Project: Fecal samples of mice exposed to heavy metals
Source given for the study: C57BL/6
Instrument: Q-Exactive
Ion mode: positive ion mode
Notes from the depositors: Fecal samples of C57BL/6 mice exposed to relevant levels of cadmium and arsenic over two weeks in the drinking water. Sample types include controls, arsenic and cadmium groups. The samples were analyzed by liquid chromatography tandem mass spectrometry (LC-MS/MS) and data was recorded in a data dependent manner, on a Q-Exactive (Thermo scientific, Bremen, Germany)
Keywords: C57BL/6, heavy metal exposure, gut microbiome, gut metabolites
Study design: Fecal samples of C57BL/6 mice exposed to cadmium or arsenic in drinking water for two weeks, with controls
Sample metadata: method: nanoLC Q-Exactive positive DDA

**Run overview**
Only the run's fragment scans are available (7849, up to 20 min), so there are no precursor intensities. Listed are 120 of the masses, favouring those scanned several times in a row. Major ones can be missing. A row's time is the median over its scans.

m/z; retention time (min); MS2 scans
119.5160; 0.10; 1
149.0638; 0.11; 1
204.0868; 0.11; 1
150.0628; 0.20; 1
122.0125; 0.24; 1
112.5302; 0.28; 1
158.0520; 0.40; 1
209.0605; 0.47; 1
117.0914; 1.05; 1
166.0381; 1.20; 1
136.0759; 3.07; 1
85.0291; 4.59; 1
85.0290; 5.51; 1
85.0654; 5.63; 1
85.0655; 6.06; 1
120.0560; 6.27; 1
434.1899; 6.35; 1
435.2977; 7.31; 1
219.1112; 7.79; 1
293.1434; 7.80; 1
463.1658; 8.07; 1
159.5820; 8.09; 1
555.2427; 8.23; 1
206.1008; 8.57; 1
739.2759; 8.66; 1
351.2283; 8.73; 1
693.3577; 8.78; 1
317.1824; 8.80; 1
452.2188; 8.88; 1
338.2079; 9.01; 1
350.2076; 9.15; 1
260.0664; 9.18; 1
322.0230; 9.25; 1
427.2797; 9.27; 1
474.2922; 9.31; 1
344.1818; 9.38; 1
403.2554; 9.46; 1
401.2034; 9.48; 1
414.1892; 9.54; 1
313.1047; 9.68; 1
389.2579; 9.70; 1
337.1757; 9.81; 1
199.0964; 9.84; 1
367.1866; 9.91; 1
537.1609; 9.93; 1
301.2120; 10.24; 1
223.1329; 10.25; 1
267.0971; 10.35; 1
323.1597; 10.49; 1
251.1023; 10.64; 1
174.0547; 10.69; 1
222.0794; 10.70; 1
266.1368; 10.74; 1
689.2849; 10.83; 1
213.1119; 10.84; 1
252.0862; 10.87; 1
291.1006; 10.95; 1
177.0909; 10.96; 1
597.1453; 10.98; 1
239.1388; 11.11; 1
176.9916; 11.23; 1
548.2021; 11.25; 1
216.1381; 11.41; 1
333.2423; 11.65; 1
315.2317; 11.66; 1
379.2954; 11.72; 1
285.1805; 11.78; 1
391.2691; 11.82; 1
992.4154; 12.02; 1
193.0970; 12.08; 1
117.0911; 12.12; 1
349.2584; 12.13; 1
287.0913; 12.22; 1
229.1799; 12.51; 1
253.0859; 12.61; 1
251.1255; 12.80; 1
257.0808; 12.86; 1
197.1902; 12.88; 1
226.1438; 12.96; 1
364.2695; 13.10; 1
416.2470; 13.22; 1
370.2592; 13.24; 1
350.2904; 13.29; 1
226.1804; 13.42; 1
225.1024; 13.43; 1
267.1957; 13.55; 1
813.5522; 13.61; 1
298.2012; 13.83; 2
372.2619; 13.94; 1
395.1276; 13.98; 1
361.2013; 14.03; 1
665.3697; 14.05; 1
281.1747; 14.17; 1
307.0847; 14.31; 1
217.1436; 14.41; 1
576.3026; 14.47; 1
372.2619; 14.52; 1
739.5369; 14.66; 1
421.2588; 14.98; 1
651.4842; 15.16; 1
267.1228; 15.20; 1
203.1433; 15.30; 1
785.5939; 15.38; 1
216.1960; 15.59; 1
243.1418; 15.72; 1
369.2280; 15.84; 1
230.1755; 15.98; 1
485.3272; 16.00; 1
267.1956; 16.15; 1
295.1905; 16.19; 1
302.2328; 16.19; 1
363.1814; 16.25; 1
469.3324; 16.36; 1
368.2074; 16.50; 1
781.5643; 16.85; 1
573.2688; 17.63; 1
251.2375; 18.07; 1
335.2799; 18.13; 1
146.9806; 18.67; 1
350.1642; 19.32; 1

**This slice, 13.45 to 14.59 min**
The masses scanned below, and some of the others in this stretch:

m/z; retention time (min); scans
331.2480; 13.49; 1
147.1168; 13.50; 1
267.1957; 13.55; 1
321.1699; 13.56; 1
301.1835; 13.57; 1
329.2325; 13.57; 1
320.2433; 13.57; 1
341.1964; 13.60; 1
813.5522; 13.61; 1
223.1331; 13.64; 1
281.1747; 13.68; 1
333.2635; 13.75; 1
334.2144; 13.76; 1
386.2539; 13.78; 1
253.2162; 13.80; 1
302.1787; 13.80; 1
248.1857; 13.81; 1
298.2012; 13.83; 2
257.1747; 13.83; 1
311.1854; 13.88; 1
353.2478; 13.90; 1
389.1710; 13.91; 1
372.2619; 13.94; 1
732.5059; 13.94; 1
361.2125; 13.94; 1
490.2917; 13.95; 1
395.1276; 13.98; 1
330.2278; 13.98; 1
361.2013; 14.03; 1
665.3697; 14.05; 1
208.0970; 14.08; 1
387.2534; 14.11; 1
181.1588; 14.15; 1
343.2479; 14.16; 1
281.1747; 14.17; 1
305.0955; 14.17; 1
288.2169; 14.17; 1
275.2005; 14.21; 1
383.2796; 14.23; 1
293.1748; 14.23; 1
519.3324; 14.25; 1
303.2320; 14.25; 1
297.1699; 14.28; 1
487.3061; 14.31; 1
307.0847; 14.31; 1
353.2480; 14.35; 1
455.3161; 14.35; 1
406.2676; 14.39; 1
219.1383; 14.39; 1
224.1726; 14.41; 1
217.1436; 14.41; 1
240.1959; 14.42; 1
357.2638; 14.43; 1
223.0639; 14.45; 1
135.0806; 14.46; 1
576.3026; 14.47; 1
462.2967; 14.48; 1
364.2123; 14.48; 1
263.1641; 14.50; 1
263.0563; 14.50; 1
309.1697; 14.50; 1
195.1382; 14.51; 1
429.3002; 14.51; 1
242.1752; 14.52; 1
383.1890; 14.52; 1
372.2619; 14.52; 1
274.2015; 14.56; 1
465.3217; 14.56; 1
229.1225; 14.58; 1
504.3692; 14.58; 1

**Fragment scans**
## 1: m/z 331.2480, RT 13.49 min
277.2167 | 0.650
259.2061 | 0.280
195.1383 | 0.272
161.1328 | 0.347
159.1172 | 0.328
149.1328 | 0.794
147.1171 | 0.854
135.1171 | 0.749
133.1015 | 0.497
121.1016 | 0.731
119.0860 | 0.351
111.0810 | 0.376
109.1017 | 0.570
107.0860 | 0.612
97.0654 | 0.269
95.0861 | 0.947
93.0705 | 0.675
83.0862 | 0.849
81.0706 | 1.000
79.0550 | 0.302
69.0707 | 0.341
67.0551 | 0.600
Level 3: related to FA 18:2;O, with +H2O2 (+34.0055 Da). So [M+H]+ of C18H34O5. The link is tentative.
Fragment ions: 67.0551 C5H7+ | 69.0707 C5H9+ | 79.0550 C6H7+ | 81.0706 C6H9+ | 83.0862 C6H11+ | 93.0705 C7H9+ | 95.0861 C7H11+ | 97.0654 C6H9O+ | 107.0860 C8H11+ | 109.1017 C8H13+ | 111.0810 C7H11O+ | 119.0860 C9H11+ | 121.1016 C9H13+ | 133.1015 C10H13+ | 135.1171 C10H15+ | 147.1171 C11H15+ | 149.1328 C11H17+ | 159.1172 C12H15+ | 161.1328 C12H17+ | 277.2167 C18H29O2+ (3 H2O lost)

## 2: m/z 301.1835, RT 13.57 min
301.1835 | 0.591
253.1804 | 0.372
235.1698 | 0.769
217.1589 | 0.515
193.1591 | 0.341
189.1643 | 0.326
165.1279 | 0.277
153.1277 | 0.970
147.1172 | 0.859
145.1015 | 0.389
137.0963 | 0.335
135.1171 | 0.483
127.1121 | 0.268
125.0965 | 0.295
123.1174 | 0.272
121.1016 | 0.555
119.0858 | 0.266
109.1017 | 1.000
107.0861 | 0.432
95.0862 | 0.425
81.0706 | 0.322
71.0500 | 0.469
The ion is C16H29O3S+.
Fragment ions: 71.0500 C4H7O+ | 81.0706 C6H9+ | 95.0862 C7H11+ | 107.0861 C8H11+ (C8H18O3S lost) | 109.1017 C8H13+ (C8H16O3S lost) | 119.0858 C9H11+ | 121.1016 C9H13+ (C7H16O3S lost) | 123.1174 C9H15+ (C7H14O3S lost) | 125.0965 C8H13O+ (C8H16O2S lost) | 127.1121 C8H15O+ (C8H14O2S lost) | 135.1171 C10H15+ (C6H14O3S lost) | 137.0963 C9H13O+ (C7H16O2S lost) | 145.1015 C11H13+ | 147.1172 C11H15+ | 153.1277 C10H17O+ (C6H12O2S lost) | 165.1279 C11H17O+ (C5H12O2S lost) | 189.1643 C14H21+ | 193.1591 C13H21O+ (C3H8O2S lost) | 217.1589 C15H21O+ | 235.1698 C15H23O2+ | 253.1804 C15H25O3+ (CH4S lost) | 301.1835 C16H29O3S+ (precursor)

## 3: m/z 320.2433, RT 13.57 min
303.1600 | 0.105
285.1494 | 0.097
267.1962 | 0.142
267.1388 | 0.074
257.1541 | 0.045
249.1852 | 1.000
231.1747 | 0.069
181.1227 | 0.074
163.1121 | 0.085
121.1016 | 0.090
C16H34NO5+; most likely C16H30O5 as [M+NH4]+. No structure assigned.
Fragment ions: 121.1016 C9H13+ | 163.1121 C11H15O+ | 231.1747 C16H23O+ | 249.1852 C16H25O2+ | 267.1962 C16H27O3+ (2 H2O + NH3 lost)

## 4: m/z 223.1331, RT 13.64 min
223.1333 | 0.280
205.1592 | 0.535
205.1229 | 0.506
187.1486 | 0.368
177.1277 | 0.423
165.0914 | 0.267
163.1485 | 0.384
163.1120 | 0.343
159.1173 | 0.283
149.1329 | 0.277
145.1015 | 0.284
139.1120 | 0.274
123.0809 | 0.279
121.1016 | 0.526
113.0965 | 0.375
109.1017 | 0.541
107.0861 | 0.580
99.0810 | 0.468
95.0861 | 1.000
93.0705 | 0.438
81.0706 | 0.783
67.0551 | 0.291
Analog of 3a-hydroxy-3,5a,9-trimethyl-2H,3H,3aH,4H,5H,5aH,6H,7H,8H,9bH-naphtho[1,2-b]furan-2-one (CC1=C2C3OC(=O)C(C)C3(O)CCC2(C)CCC1); mass difference -28.0313, -C2H4. So [M+H]+ of C13H18O3. Treat the relationship as a lead only.
Fragment ions: 67.0551 C5H7+ (C8H12O3 lost) | 81.0706 C6H9+ (C7H10O3 lost) | 93.0705 C7H9+ (C6H10O3 lost) | 95.0861 C7H11+ (C6H8O3 lost) | 107.0861 C8H11+ (C5H8O3 lost) | 109.1017 C8H13+ (C5H6O3 lost) | 121.1016 C9H13+ (C4H6O3 lost) | 123.0809 C8H11O+ (C5H8O2 lost) | 145.1015 C11H13+ (C2H6O3 lost) | 149.1329 C11H17+ (C2H2O3 lost) | 159.1173 C12H15+ (CH2O2 + H2O lost) | 163.1120 C11H15O+ (C2H4O2 lost) | 177.1277 C12H17O+ (CH2O2 lost) | 205.1229 C13H17O2+ (H2O lost) | 223.1333 C13H19O3+ (precursor)

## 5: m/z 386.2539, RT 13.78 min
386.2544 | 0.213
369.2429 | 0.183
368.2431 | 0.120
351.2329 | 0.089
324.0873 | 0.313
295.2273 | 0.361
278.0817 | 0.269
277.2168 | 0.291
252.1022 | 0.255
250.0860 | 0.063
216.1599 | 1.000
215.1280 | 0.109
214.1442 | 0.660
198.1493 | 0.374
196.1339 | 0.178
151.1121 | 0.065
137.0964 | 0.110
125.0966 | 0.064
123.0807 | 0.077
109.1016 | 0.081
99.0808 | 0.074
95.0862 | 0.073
C20H36NO6+; most likely C20H35NO6 as [M+H]+. No structure assigned.
Fragment ions: 95.0862 C7H11+ | 99.0808 C6H11O+ | 109.1016 C8H13+ | 123.0807 C8H11O+ | 125.0966 C8H13O+ | 137.0964 C9H13O+ | 151.1121 C10H15O+ | 196.1339 C11H18NO2+ (C9H18O4 lost) | 198.1493 C11H20NO2+ (C9H16O4 lost) | 214.1442 C11H20NO3+ (C9H16O3 lost) | 215.1280 C11H19O4+ (C9H17NO2 lost) | 216.1599 C11H22NO3+ (C9H14O3 lost) | 277.2168 C18H29O2+ (C2H7NO4 lost) | 295.2273 C18H31O3+ (C2H5NO3 lost) | 368.2431 C20H34NO5+ (H2O lost) | 386.2544 C20H36NO6+ (precursor)

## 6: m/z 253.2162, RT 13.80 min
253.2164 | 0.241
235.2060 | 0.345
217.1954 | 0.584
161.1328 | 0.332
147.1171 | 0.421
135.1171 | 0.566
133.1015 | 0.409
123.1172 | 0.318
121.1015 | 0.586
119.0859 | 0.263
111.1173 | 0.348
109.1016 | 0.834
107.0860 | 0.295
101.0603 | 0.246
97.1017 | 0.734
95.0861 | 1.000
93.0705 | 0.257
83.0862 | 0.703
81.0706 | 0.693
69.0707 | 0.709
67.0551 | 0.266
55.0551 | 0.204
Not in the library, but it fragments like FA 18:2 offset by -28.0313 = -C2H4. Likely C16H28O2, observed as [M+H]+. Probably C2H4 fewer (chain two carbons shorter); the site is not known. The scaffold is a hypothesis.
Fragment ions: 55.0551 C4H7+ (C12H22O2 lost) | 67.0551 C5H7+ (C11H22O2 lost) | 69.0707 C5H9+ (C11H20O2 lost) | 81.0706 C6H9+ (C10H20O2 lost) | 83.0862 C6H11+ (C10H18O2 lost) | 93.0705 C7H9+ (C9H20O2 lost) | 95.0861 C7H11+ (C9H18O2 lost) | 97.1017 C7H13+ (C9H16O2 lost) | 107.0860 C8H11+ (C8H18O2 lost) | 109.1016 C8H13+ (C8H16O2 lost) | 111.1173 C8H15+ (C8H14O2 lost) | 119.0859 C9H11+ | 121.1015 C9H13+ (C7H16O2 lost) | 123.1172 C9H15+ (C7H14O2 lost) | 133.1015 C10H13+ | 135.1171 C10H15+ (C6H14O2 lost) | 217.1954 C16H25+ (2 H2O lost) | 235.2060 C16H27O+ (H2O lost) | 253.2164 C16H29O2+ (precursor)

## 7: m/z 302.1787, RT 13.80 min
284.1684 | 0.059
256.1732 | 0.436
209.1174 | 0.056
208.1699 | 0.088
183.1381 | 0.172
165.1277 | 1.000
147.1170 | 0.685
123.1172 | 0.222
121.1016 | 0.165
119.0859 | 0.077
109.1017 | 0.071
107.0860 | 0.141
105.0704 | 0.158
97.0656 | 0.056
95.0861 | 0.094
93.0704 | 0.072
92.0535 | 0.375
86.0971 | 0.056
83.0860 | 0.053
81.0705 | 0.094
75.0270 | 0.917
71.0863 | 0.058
C15H28NO3S+; most likely C15H27NO3S as [M+H]+. No structure assigned.
Fragment ions: 71.0863 C5H11+ | 75.0270 C3H7S+ | 81.0705 C6H9+ | 83.0860 C6H11+ | 86.0971 C5H12N+ | 92.0535 C3H10NS+ | 93.0704 C7H9+ | 95.0861 C7H11+ | 97.0656 C6H9O+ | 105.0704 C8H9+ | 107.0860 C8H11+ (C7H17NO3S lost) | 109.1017 C8H13+ (C7H15NO3S lost) | 119.0859 C9H11+ | 121.1016 C9H13+ (C6H15NO3S lost) | 123.1172 C9H15+ (C6H13NO3S lost) | 147.1170 C11H15+ | 165.1277 C11H17O+ (C4H11NO2S lost) | 183.1381 C11H19O2+ (C4H9NOS lost) | 208.1699 C13H22NO+ (C2H6O2S lost) | 209.1174 C12H17O3+ | 256.1732 C14H26NOS+ (CH2O2 lost) | 284.1684 C15H26NO2S+ (H2O lost)

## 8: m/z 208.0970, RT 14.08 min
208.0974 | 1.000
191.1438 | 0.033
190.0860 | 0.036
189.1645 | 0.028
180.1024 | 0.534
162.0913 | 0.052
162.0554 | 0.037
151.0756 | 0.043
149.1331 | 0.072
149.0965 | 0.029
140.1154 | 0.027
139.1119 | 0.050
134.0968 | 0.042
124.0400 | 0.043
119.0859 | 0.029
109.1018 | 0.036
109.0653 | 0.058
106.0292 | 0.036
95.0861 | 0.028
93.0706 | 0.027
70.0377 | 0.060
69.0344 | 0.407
C11H14NO3+; most likely C11H13NO3 as [M+H]+. No structure assigned.
Fragment ions: 69.0344 C4H5O+ (C7H9NO2 lost) | 93.0706 C7H9+ (C4H5NO3 lost) | 95.0861 C7H11+ (C4H3NO3 lost) | 106.0292 C6H4NO+ (C5H10O2 lost) | 109.0653 C7H9O+ (C4H5NO2 lost) | 109.1018 C8H13+ (C3HNO3 lost) | 119.0859 C9H11+ (C2H3NO3 lost) | 124.0400 C6H6NO2+ (C5H8O lost) | 134.0968 C9H12N+ (C2H2O3 lost) | 149.0965 C10H13O+ (CHNO2 lost) | 151.0756 C9H11O2+ (C2H3NO lost) | 162.0554 C9H8NO2+ (C2H6O lost) | 162.0913 C10H12NO+ (CH2O2 lost) | 180.1024 C10H14NO2+ (CO lost) | 190.0860 C11H12NO2+ (H2O lost) | 208.0974 C11H14NO3+ (precursor)

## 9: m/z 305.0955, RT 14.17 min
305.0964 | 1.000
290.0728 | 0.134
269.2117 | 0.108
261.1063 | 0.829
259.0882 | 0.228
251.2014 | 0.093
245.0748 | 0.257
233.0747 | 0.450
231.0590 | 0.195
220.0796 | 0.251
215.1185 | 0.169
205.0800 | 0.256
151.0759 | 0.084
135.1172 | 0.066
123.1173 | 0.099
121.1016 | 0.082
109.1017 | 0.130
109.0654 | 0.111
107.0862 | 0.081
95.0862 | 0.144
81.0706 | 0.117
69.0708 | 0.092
C15H17N2O3S+; most likely C15H16N2O3S as [M+H]+. No structure assigned.
Fragment ions: 69.0708 C5H9+ | 81.0706 C6H9+ | 95.0862 C7H11+ | 107.0862 C8H11+ (C7H6N2O3S lost) | 109.0654 C7H9O+ (C8H8N2O2S lost) | 109.1017 C8H13+ (C7H4N2O3S lost) | 121.1016 C9H13+ (C6H4N2O3S lost) | 151.0759 C9H11O2+ (C6H6N2OS lost) | 205.0800 C11H13N2S+ (C4H4O3 lost) | 215.1185 C13H15N2O+ (C2H2O2S lost) | 220.0796 C12H14NOS+ (C3H3NO2 lost) | 231.0590 C12H11N2OS+ (C3H6O2 lost) | 233.0747 C12H13N2OS+ (C3H4O2 lost) | 245.0748 C13H13N2OS+ (C2H4O2 lost) | 261.1063 C14H17N2OS+ (CO2 lost) | 290.0728 C14H14N2O3S+• | 305.0964 C15H17N2O3S+ (precursor)

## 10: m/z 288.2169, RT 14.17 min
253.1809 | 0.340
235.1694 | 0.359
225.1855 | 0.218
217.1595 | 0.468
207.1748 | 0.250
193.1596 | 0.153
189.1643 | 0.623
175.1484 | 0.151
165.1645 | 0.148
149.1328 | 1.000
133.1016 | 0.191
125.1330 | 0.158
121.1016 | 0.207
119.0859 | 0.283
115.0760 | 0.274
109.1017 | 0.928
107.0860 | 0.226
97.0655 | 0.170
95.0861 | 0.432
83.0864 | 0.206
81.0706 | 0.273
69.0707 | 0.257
C15H30NO4+; most likely C15H26O4 as [M+NH4]+. No structure assigned.
Fragment ions: 69.0707 C5H9+ | 81.0706 C6H9+ | 83.0864 C6H11+ | 95.0861 C7H11+ (C8H19NO4 lost) | 97.0655 C6H9O+ (C9H21NO3 lost) | 107.0860 C8H11+ | 109.1017 C8H13+ (C7H17NO4 lost) | 115.0760 C6H11O2+ (C9H19NO2 lost) | 119.0859 C9H11+ | 121.1016 C9H13+ | 125.1330 C9H17+ (C6H13NO4 lost) | 133.1016 C10H13+ | 149.1328 C11H17+ | 165.1645 C12H21+ (C3H9NO4 lost) | 175.1484 C13H19+ | 189.1643 C14H21+ | 193.1596 C13H21O+ | 207.1748 C14H23O+ | 217.1595 C15H21O+ | 225.1855 C14H25O2+ (CH5NO2 lost) | 235.1694 C15H23O2+ (2 H2O + NH3 lost) | 253.1809 C15H25O3+ (H2O + NH3 lost)

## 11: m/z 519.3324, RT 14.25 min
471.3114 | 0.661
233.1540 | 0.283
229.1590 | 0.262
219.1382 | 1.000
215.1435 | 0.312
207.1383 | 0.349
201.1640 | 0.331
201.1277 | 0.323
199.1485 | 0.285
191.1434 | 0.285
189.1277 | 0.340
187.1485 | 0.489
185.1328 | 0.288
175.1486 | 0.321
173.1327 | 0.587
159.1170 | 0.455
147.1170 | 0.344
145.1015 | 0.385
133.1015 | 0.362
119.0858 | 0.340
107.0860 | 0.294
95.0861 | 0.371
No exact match. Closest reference: Arjungenin, CC1(C)CCC2(C(=O)O)CCC3(C)C(=CCC4C5(C)CC(O)C(O)C(C)(CO)C5CCC43C)C2C1O ([M+H-H2O]+ 487.3418), shifted by +31.9898 (+O2). That gives C30H47O7+. Treat the relationship as a lead only.
Fragment ions: 95.0861 C7H11+ | 119.0858 C9H11+ | 133.1015 C10H13+ | 145.1015 C11H13+ | 147.1170 C11H15+ | 159.1170 C12H15+ | 173.1327 C13H17+ | 175.1486 C13H19+ | 185.1328 C14H17+ | 187.1485 C14H19+ | 189.1277 C13H17O+ | 191.1434 C13H19O+ | 199.1485 C15H19+ | 201.1277 C14H17O+ | 201.1640 C15H21+ | 207.1383 C13H19O2+ | 219.1382 C14H19O2+ | 229.1590 C16H21O+ | 233.1540 C15H21O2+ | 471.3114 C29H43O5+ (CH4O2 lost)

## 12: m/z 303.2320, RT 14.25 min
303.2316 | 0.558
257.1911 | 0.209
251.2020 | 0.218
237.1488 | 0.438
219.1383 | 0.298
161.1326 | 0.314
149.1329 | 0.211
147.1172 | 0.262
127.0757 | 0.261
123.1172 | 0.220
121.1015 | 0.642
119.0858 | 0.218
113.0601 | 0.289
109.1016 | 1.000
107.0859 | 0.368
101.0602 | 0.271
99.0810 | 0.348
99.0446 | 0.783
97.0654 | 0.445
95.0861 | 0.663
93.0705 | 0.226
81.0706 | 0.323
The ion is C20H31O2+.
Fragment ions: 81.0706 C6H9+ | 93.0705 C7H9+ | 95.0861 C7H11+ | 97.0654 C6H9O+ | 99.0446 C5H7O2+ | 99.0810 C6H11O+ | 101.0602 C5H9O2+ | 107.0859 C8H11+ (C12H20O2 lost) | 109.1016 C8H13+ (C12H18O2 lost) | 113.0601 C6H9O2+ (C14H22 lost) | 119.0858 C9H11+ (C11H20O2 lost) | 121.1015 C9H13+ (C11H18O2 lost) | 123.1172 C9H15+ (C11H16O2 lost) | 127.0757 C7H11O2+ (C13H20 lost) | 147.1172 C11H15+ (C9H16O2 lost) | 149.1329 C11H17+ (C9H14O2 lost) | 161.1326 C12H17+ (C8H14O2 lost) | 219.1383 C14H19O2+ (C6H12 lost) | 251.2020 C16H27O2+ (C4H4 lost) | 257.1911 C18H25O+ (C2H6O lost) | 303.2316 C20H31O2+ (precursor)

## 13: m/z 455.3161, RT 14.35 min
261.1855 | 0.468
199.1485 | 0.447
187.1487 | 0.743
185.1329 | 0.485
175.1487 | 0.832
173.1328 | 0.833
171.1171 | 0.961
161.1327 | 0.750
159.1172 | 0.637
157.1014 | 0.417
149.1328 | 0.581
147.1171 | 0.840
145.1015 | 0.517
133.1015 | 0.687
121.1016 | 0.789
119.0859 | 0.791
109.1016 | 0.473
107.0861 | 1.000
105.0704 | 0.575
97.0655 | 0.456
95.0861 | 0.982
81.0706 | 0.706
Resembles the [M+H-H2O]+ spectrum of enoxolone (CC1(C(=O)O)CCC2(C)CCC3(C)C(=CC(=O)C4C5(C)CCC(O)C(C)(C)C5CCC43C)C2C1, m/z 453.3363); the precursor differs by +O -CH2. That gives C29H43O4+. The formula is firmer than the structure.
Fragment ions: 81.0706 C6H9+ | 95.0861 C7H11+ | 97.0655 C6H9O+ | 105.0704 C8H9+ | 107.0861 C8H11+ | 109.1016 C8H13+ | 119.0859 C9H11+ | 121.1016 C9H13+ | 133.1015 C10H13+ | 145.1015 C11H13+ | 147.1171 C11H15+ | 149.1328 C11H17+ | 157.1014 C12H13+ | 159.1172 C12H15+ | 161.1327 C12H17+ | 171.1171 C13H15+ | 173.1328 C13H17+ | 175.1487 C13H19+ | 185.1329 C14H17+ | 187.1487 C14H19+ | 199.1485 C15H19+

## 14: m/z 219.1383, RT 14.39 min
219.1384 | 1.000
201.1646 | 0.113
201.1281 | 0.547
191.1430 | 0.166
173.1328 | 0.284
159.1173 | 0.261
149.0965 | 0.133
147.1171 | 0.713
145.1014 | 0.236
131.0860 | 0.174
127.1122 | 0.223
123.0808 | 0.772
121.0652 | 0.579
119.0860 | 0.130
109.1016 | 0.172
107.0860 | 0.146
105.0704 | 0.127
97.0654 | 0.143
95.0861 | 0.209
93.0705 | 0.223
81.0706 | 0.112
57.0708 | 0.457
The ion is C14H19O2+.
Fragment ions: 57.0708 C4H9+ (C10H10O2 lost) | 81.0706 C6H9+ (C8H10O2 lost) | 93.0705 C7H9+ (C7H10O2 lost) | 95.0861 C7H11+ (C7H8O2 lost) | 97.0654 C6H9O+ (C8H10O lost) | 105.0704 C8H9+ (C6H10O2 lost) | 107.0860 C8H11+ (C6H8O2 lost) | 109.1016 C8H13+ (C6H6O2 lost) | 119.0860 C9H11+ (C5H8O2 lost) | 121.0652 C8H9O+ (C6H10O lost) | 123.0808 C8H11O+ (C6H8O lost) | 127.1122 C8H15O+ (C6H4O lost) | 131.0860 C10H11+ (C4H8O2 lost) | 145.1014 C11H13+ (C3H6O2 lost) | 147.1171 C11H15+ (C3H4O2 lost) | 149.0965 C10H13O+ (C4H6O lost) | 159.1173 C12H15+ (C2H4O2 lost) | 173.1328 C13H17+ (CH2O2 lost) | 191.1430 C13H19O+ (CO lost) | 201.1281 C14H17O+ (H2O lost) | 219.1384 C14H19O2+ (precursor)

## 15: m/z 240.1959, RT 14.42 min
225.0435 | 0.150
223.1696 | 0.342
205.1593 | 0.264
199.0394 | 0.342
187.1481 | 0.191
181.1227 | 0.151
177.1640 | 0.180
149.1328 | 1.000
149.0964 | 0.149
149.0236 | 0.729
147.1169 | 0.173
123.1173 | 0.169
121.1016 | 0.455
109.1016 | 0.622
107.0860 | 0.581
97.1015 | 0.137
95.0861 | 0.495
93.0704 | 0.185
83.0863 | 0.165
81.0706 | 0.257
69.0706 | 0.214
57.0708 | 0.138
C14H26NO2+; most likely C14H22O2 as [M+NH4]+. No structure assigned.
Fragment ions: 57.0708 C4H9+ (C10H17NO2 lost) | 69.0706 C5H9+ (C9H17NO2 lost) | 81.0706 C6H9+ (C8H17NO2 lost) | 83.0863 C6H11+ (C8H15NO2 lost) | 93.0704 C7H9+ (C7H17NO2 lost) | 95.0861 C7H11+ (C7H15NO2 lost) | 97.1015 C7H13+ (C7H13NO2 lost) | 107.0860 C8H11+ (C6H15NO2 lost) | 109.1016 C8H13+ (C6H13NO2 lost) | 121.1016 C9H13+ (C5H13NO2 lost) | 123.1173 C9H15+ (C5H11NO2 lost) | 147.1169 C11H15+ | 149.1328 C11H17+ (C3H9NO2 lost) | 177.1640 C13H21+ (CH5NO2 lost) | 181.1227 C11H17O2+ (C3H9N lost) | 187.1481 C14H19+ (2 H2O + NH3 lost) | 205.1593 C14H21O+ (H2O + NH3 lost) | 223.1696 C14H23O2+ (NH3 lost)
Structure candidates for C14H22O2 [M+NH4]+, most likely first: CC1C(=O)OC2CC(C)(C3CCC3)CCC21 (0.08) | CC=CCC1(C)CCC2C(C1)OC(=O)C2C (0.04) | something else (0.88)

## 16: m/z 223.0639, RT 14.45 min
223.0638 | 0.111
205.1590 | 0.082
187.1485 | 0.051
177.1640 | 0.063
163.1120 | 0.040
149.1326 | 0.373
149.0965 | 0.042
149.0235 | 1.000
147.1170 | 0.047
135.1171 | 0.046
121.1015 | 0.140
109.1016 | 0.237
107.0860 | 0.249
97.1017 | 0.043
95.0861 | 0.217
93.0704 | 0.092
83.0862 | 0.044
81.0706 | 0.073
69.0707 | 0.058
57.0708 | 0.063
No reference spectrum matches. No formula scored well. Small ions: 107.0860 C8H11+, 95.0861 C7H11+, 93.0704 C7H9+, 81.0706 C6H9+, 69.0707 C5H9+, 57.0708 C4H9+.

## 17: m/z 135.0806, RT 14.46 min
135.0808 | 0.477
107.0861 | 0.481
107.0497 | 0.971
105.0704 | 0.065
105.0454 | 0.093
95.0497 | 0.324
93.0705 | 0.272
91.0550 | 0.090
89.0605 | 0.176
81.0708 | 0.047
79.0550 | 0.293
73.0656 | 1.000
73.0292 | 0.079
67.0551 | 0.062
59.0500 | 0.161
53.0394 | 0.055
The ion is C9H11O+.
Fragment ions: 53.0394 C4H5+ (C5H6O lost) | 59.0500 C3H7O+ (C6H4 lost) | 67.0551 C5H7+ (C4H4O lost) | 79.0550 C6H7+ (C3H4O lost) | 81.0708 C6H9+ (C3H2O lost) | 91.0550 C7H7+ (C2H4O lost) | 93.0705 C7H9+ (C2H2O lost) | 95.0497 C6H7O+ (C3H4 lost) | 105.0704 C8H9+ (CH2O lost) | 107.0497 C7H7O+ (C2H4 lost) | 107.0861 C8H11+ (CO lost) | 135.0808 C9H11O+ (precursor)

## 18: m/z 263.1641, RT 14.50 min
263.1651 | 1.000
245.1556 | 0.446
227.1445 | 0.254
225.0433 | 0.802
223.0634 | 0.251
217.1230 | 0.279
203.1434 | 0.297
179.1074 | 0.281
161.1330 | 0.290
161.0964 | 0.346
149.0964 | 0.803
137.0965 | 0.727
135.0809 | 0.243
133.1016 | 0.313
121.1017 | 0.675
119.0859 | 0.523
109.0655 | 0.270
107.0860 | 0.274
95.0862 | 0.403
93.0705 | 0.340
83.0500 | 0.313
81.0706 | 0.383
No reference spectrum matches. No formula scored well. Losses from the precursor: 2 H2O to 227.1445, C2H6O to 217.1230, C2H4O2 to 203.1434. Small ions: 161.1330 C12H17+, 133.1016 C10H13+, 121.1017 C9H13+, 119.0859 C9H11+, 109.0655 C7H9O+, 107.0860 C8H11+, 95.0862 C7H11+, 93.0705 C7H9+, 83.0500 C5H7O+, 81.0706 C6H9+.

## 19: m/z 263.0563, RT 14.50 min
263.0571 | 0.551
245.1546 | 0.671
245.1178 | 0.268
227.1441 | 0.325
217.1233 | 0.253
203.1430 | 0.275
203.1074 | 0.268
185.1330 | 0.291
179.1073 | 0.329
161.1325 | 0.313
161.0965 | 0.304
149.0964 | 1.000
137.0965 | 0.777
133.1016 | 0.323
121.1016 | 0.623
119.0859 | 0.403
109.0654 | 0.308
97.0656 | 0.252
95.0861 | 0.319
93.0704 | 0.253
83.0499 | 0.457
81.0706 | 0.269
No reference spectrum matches. No formula scored well. Small ions: 109.0654 C7H9O+, 93.0704 C7H9+, 83.0499 C5H7O+.

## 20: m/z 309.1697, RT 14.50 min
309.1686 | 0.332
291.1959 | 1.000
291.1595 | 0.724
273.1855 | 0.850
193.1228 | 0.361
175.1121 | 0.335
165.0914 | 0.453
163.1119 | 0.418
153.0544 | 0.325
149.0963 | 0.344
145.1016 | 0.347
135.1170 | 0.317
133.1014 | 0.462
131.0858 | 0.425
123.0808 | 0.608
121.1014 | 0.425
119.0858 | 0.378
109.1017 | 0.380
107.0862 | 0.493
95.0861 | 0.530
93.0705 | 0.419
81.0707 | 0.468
Tentative composition C17H25O5+.
Fragment ions: 81.0707 C6H9+ | 93.0705 C7H9+ | 95.0861 C7H11+ | 107.0862 C8H11+ | 109.1017 C8H13+ | 119.0858 C9H11+ (C8H14O5 lost) | 121.1014 C9H13+ (C8H12O5 lost) | 123.0808 C8H11O+ (C9H14O4 lost) | 131.0858 C10H11+ (C7H14O5 lost) | 133.1014 C10H13+ (C7H12O5 lost) | 135.1170 C10H15+ (C7H10O5 lost) | 145.1016 C11H13+ (C6H12O5 lost) | 149.0963 C10H13O+ (C7H12O4 lost) | 153.0544 C8H9O3+ (C9H16O2 lost) | 163.1119 C11H15O+ (C6H10O4 lost) | 165.0914 C10H13O2+ (C7H12O3 lost) | 175.1121 C12H15O+ (C5H10O4 lost) | 193.1228 C12H17O2+ (C5H8O3 lost) | 291.1595 C17H23O4+ (H2O lost) | 309.1686 C17H25O5+ (precursor)

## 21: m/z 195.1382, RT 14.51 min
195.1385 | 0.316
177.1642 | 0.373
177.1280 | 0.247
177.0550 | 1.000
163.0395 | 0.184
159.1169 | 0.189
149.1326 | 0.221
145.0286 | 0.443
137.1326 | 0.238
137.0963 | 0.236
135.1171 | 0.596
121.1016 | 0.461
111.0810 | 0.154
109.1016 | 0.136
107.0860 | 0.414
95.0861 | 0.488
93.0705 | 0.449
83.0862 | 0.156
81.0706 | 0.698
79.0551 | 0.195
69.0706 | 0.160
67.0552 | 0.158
The ion is C12H19O2+.
Fragment ions: 67.0552 C5H7+ (C7H12O2 lost) | 69.0706 C5H9+ (C7H10O2 lost) | 79.0551 C6H7+ (C6H12O2 lost) | 81.0706 C6H9+ (C6H10O2 lost) | 83.0862 C6H11+ (C6H8O2 lost) | 93.0705 C7H9+ (C5H10O2 lost) | 95.0861 C7H11+ (C5H8O2 lost) | 107.0860 C8H11+ (C4H8O2 lost) | 109.1016 C8H13+ (C4H6O2 lost) | 111.0810 C7H11O+ (C5H8O lost) | 121.1016 C9H13+ (C3H6O2 lost) | 135.1171 C10H15+ (C2H4O2 lost) | 137.0963 C9H13O+ (C3H6O lost) | 137.1326 C10H17+ (C2H2O2 lost) | 149.1326 C11H17+ (CH2O2 lost) | 159.1169 C12H15+ (2 H2O lost) | 177.1280 C12H17O+ (H2O lost) | 195.1385 C12H19O2+ (precursor)

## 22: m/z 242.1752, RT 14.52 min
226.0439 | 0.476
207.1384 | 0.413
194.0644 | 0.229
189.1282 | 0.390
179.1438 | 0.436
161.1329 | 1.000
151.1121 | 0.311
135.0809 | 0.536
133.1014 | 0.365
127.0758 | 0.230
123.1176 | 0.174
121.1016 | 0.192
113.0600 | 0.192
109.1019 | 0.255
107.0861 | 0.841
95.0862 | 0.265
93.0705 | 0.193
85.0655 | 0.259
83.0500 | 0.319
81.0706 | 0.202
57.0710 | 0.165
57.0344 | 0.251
The ion is C13H24NO3+. Possibly formed in the source.
Fragment ions: 57.0344 C3H5O+ (C10H19NO2 lost) | 57.0710 C4H9+ (C9H15NO3 lost) | 81.0706 C6H9+ (C7H15NO3 lost) | 83.0500 C5H7O+ (C8H17NO2 lost) | 85.0655 C5H9O+ (C8H15NO2 lost) | 93.0705 C7H9+ (C6H15NO3 lost) | 95.0862 C7H11+ (C6H13NO3 lost) | 107.0861 C8H11+ (C5H13NO3 lost) | 109.1019 C8H13+ (C5H11NO3 lost) | 113.0600 C6H9O2+ (C7H15NO lost) | 121.1016 C9H13+ (C4H11NO3 lost) | 123.1176 C9H15+ (C4H9NO3 lost) | 127.0758 C7H11O2+ (C6H13NO lost) | 133.1014 C10H13+ | 151.1121 C10H15O+ (C3H9NO2 lost) | 161.1329 C12H17+ | 179.1438 C12H19O+ (CH5NO2 lost) | 189.1282 C13H17O+ (2 H2O + NH3 lost) | 207.1384 C13H19O2+ (H2O + NH3 lost)

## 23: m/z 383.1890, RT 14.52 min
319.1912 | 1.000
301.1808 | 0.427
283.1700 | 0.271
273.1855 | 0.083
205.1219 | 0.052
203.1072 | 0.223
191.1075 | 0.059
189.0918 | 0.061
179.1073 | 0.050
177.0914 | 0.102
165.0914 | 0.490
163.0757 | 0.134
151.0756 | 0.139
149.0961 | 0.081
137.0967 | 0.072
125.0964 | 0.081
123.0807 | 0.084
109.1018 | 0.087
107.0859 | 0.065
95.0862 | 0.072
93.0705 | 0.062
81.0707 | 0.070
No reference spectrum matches. Ranked ion formulas (unconfirmed): C20H31O5S+ 0.83. Under C20H31O5S+: assigned product ions: 319.1912 C19H27O4+, 301.1808 C19H25O3+, 283.1700 C19H23O2+, 273.1855 C18H25O2+, 203.1072 C13H15O2+, 191.1075 C12H15O2+, 189.0918 C12H13O2+, 179.1073 C11H15O2+, 177.0914 C11H13O2+, 165.0914 C10H13O2+, 163.0757 C10H11O2+, 151.0756 C9H11O2+, 149.0961 C10H13O+, 137.0967 C9H13O+, 125.0964 C8H13O+, 123.0807 C8H11O+, 109.1018 C8H13+, 107.0859 C8H11+, 95.0862 C7H11+, 93.0705 C7H9+, 81.0707 C6H9+.

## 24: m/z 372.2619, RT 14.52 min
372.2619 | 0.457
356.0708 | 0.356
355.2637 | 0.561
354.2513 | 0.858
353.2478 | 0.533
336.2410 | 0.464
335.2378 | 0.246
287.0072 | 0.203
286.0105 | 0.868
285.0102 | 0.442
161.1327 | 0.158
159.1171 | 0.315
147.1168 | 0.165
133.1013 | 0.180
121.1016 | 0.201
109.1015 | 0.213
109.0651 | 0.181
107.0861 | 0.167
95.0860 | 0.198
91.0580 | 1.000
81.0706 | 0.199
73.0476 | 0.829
The ion is C24H35O3+. The selected precursor is its M+1 isotope peak.

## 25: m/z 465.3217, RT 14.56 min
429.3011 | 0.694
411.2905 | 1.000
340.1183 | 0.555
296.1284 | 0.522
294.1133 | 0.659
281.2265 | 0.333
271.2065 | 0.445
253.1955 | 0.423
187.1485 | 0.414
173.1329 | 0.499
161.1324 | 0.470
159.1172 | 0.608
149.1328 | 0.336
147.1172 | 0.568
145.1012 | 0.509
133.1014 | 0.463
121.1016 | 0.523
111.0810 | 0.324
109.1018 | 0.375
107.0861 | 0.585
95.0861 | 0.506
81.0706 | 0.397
The ion is C27H45O6+.
Fragment ions: 81.0706 C6H9+ | 95.0861 C7H11+ | 107.0861 C8H11+ | 109.1018 C8H13+ | 111.0810 C7H11O+ | 121.1016 C9H13+ | 133.1014 C10H13+ | 145.1012 C11H13+ | 147.1172 C11H15+ | 149.1328 C11H17+ | 159.1172 C12H15+ | 161.1324 C12H17+ | 173.1329 C13H17+ | 187.1485 C14H19+ | 253.1955 C19H25+ | 271.2065 C19H27O+ (C8H18O5 lost) | 411.2905 C27H39O3+ (3 H2O lost) | 429.3011 C27H41O4+ (2 H2O lost)

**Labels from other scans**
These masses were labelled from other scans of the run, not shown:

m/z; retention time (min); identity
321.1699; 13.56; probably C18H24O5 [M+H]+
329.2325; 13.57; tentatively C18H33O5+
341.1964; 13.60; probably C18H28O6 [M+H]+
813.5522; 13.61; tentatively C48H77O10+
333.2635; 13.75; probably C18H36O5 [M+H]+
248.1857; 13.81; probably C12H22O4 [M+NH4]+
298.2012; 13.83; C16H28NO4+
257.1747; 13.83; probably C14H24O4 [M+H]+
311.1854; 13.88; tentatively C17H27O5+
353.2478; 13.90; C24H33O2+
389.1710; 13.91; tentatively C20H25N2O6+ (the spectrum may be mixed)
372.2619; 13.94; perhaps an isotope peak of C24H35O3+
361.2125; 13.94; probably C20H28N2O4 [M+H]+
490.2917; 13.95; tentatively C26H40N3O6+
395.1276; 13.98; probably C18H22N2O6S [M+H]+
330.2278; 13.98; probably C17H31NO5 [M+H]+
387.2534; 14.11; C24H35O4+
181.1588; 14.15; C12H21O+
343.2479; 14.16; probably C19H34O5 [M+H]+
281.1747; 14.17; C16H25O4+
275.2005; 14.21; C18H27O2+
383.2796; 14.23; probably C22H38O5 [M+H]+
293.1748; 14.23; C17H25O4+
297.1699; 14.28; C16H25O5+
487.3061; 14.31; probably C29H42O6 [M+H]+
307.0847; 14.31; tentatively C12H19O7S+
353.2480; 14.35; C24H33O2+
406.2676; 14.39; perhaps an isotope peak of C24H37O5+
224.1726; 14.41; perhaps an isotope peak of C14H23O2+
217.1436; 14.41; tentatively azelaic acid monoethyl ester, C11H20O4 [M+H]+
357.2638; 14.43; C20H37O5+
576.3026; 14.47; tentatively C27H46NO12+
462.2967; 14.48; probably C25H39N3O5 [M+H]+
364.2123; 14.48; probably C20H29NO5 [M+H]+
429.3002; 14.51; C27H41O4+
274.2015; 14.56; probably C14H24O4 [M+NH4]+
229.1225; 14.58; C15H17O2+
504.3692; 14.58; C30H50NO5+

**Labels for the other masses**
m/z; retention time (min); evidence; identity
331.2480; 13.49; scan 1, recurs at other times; probably C18H34O5 [M+H]+ (perhaps background, or a peak's tail)
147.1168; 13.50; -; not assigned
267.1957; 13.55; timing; probably [M+H-2H2O]+ of the molecule that gives 320.2433 (C16H30O5)
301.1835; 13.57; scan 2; C16H29O3S+
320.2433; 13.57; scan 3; probably C16H30O5 [M+NH4]+
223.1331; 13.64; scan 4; probably C13H18O3 [M+H]+
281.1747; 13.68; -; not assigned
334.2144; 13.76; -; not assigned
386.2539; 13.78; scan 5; probably C20H35NO6 [M+H]+
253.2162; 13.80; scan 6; probably C16H28O2 [M+H]+
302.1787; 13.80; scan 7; probably C15H27NO3S [M+H]+
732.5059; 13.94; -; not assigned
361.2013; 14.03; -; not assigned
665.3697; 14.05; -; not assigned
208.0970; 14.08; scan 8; probably C11H13NO3 [M+H]+
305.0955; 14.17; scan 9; probably C15H16N2O3S [M+H]+
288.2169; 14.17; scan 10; probably C15H26O4 [M+NH4]+
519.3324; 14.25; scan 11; C30H47O7+
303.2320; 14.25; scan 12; C20H31O2+
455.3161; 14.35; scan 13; C29H43O4+
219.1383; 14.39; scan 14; C14H19O2+
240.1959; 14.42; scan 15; probably C14H22O2 [M+NH4]+
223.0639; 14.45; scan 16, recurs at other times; not assigned (perhaps background, or a peak's tail)
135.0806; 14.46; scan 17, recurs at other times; C9H11O+ (perhaps background, or a peak's tail)
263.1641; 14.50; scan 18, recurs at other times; not assigned (perhaps background, or a peak's tail)
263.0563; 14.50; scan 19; not assigned
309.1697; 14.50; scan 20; tentatively C17H25O5+
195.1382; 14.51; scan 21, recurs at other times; C12H19O2+ (perhaps background, or a peak's tail)
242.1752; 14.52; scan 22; C13H24NO3+
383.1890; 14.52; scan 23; not assigned
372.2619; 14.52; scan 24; perhaps an isotope peak of C24H35O3+
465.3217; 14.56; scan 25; C27H45O6+

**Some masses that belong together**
- At 13.57 min, 2 masses probably come from one molecule, C16H30O5: 320.2433 [M+NH4]+ and 267.1957 [M+H-2H2O]+.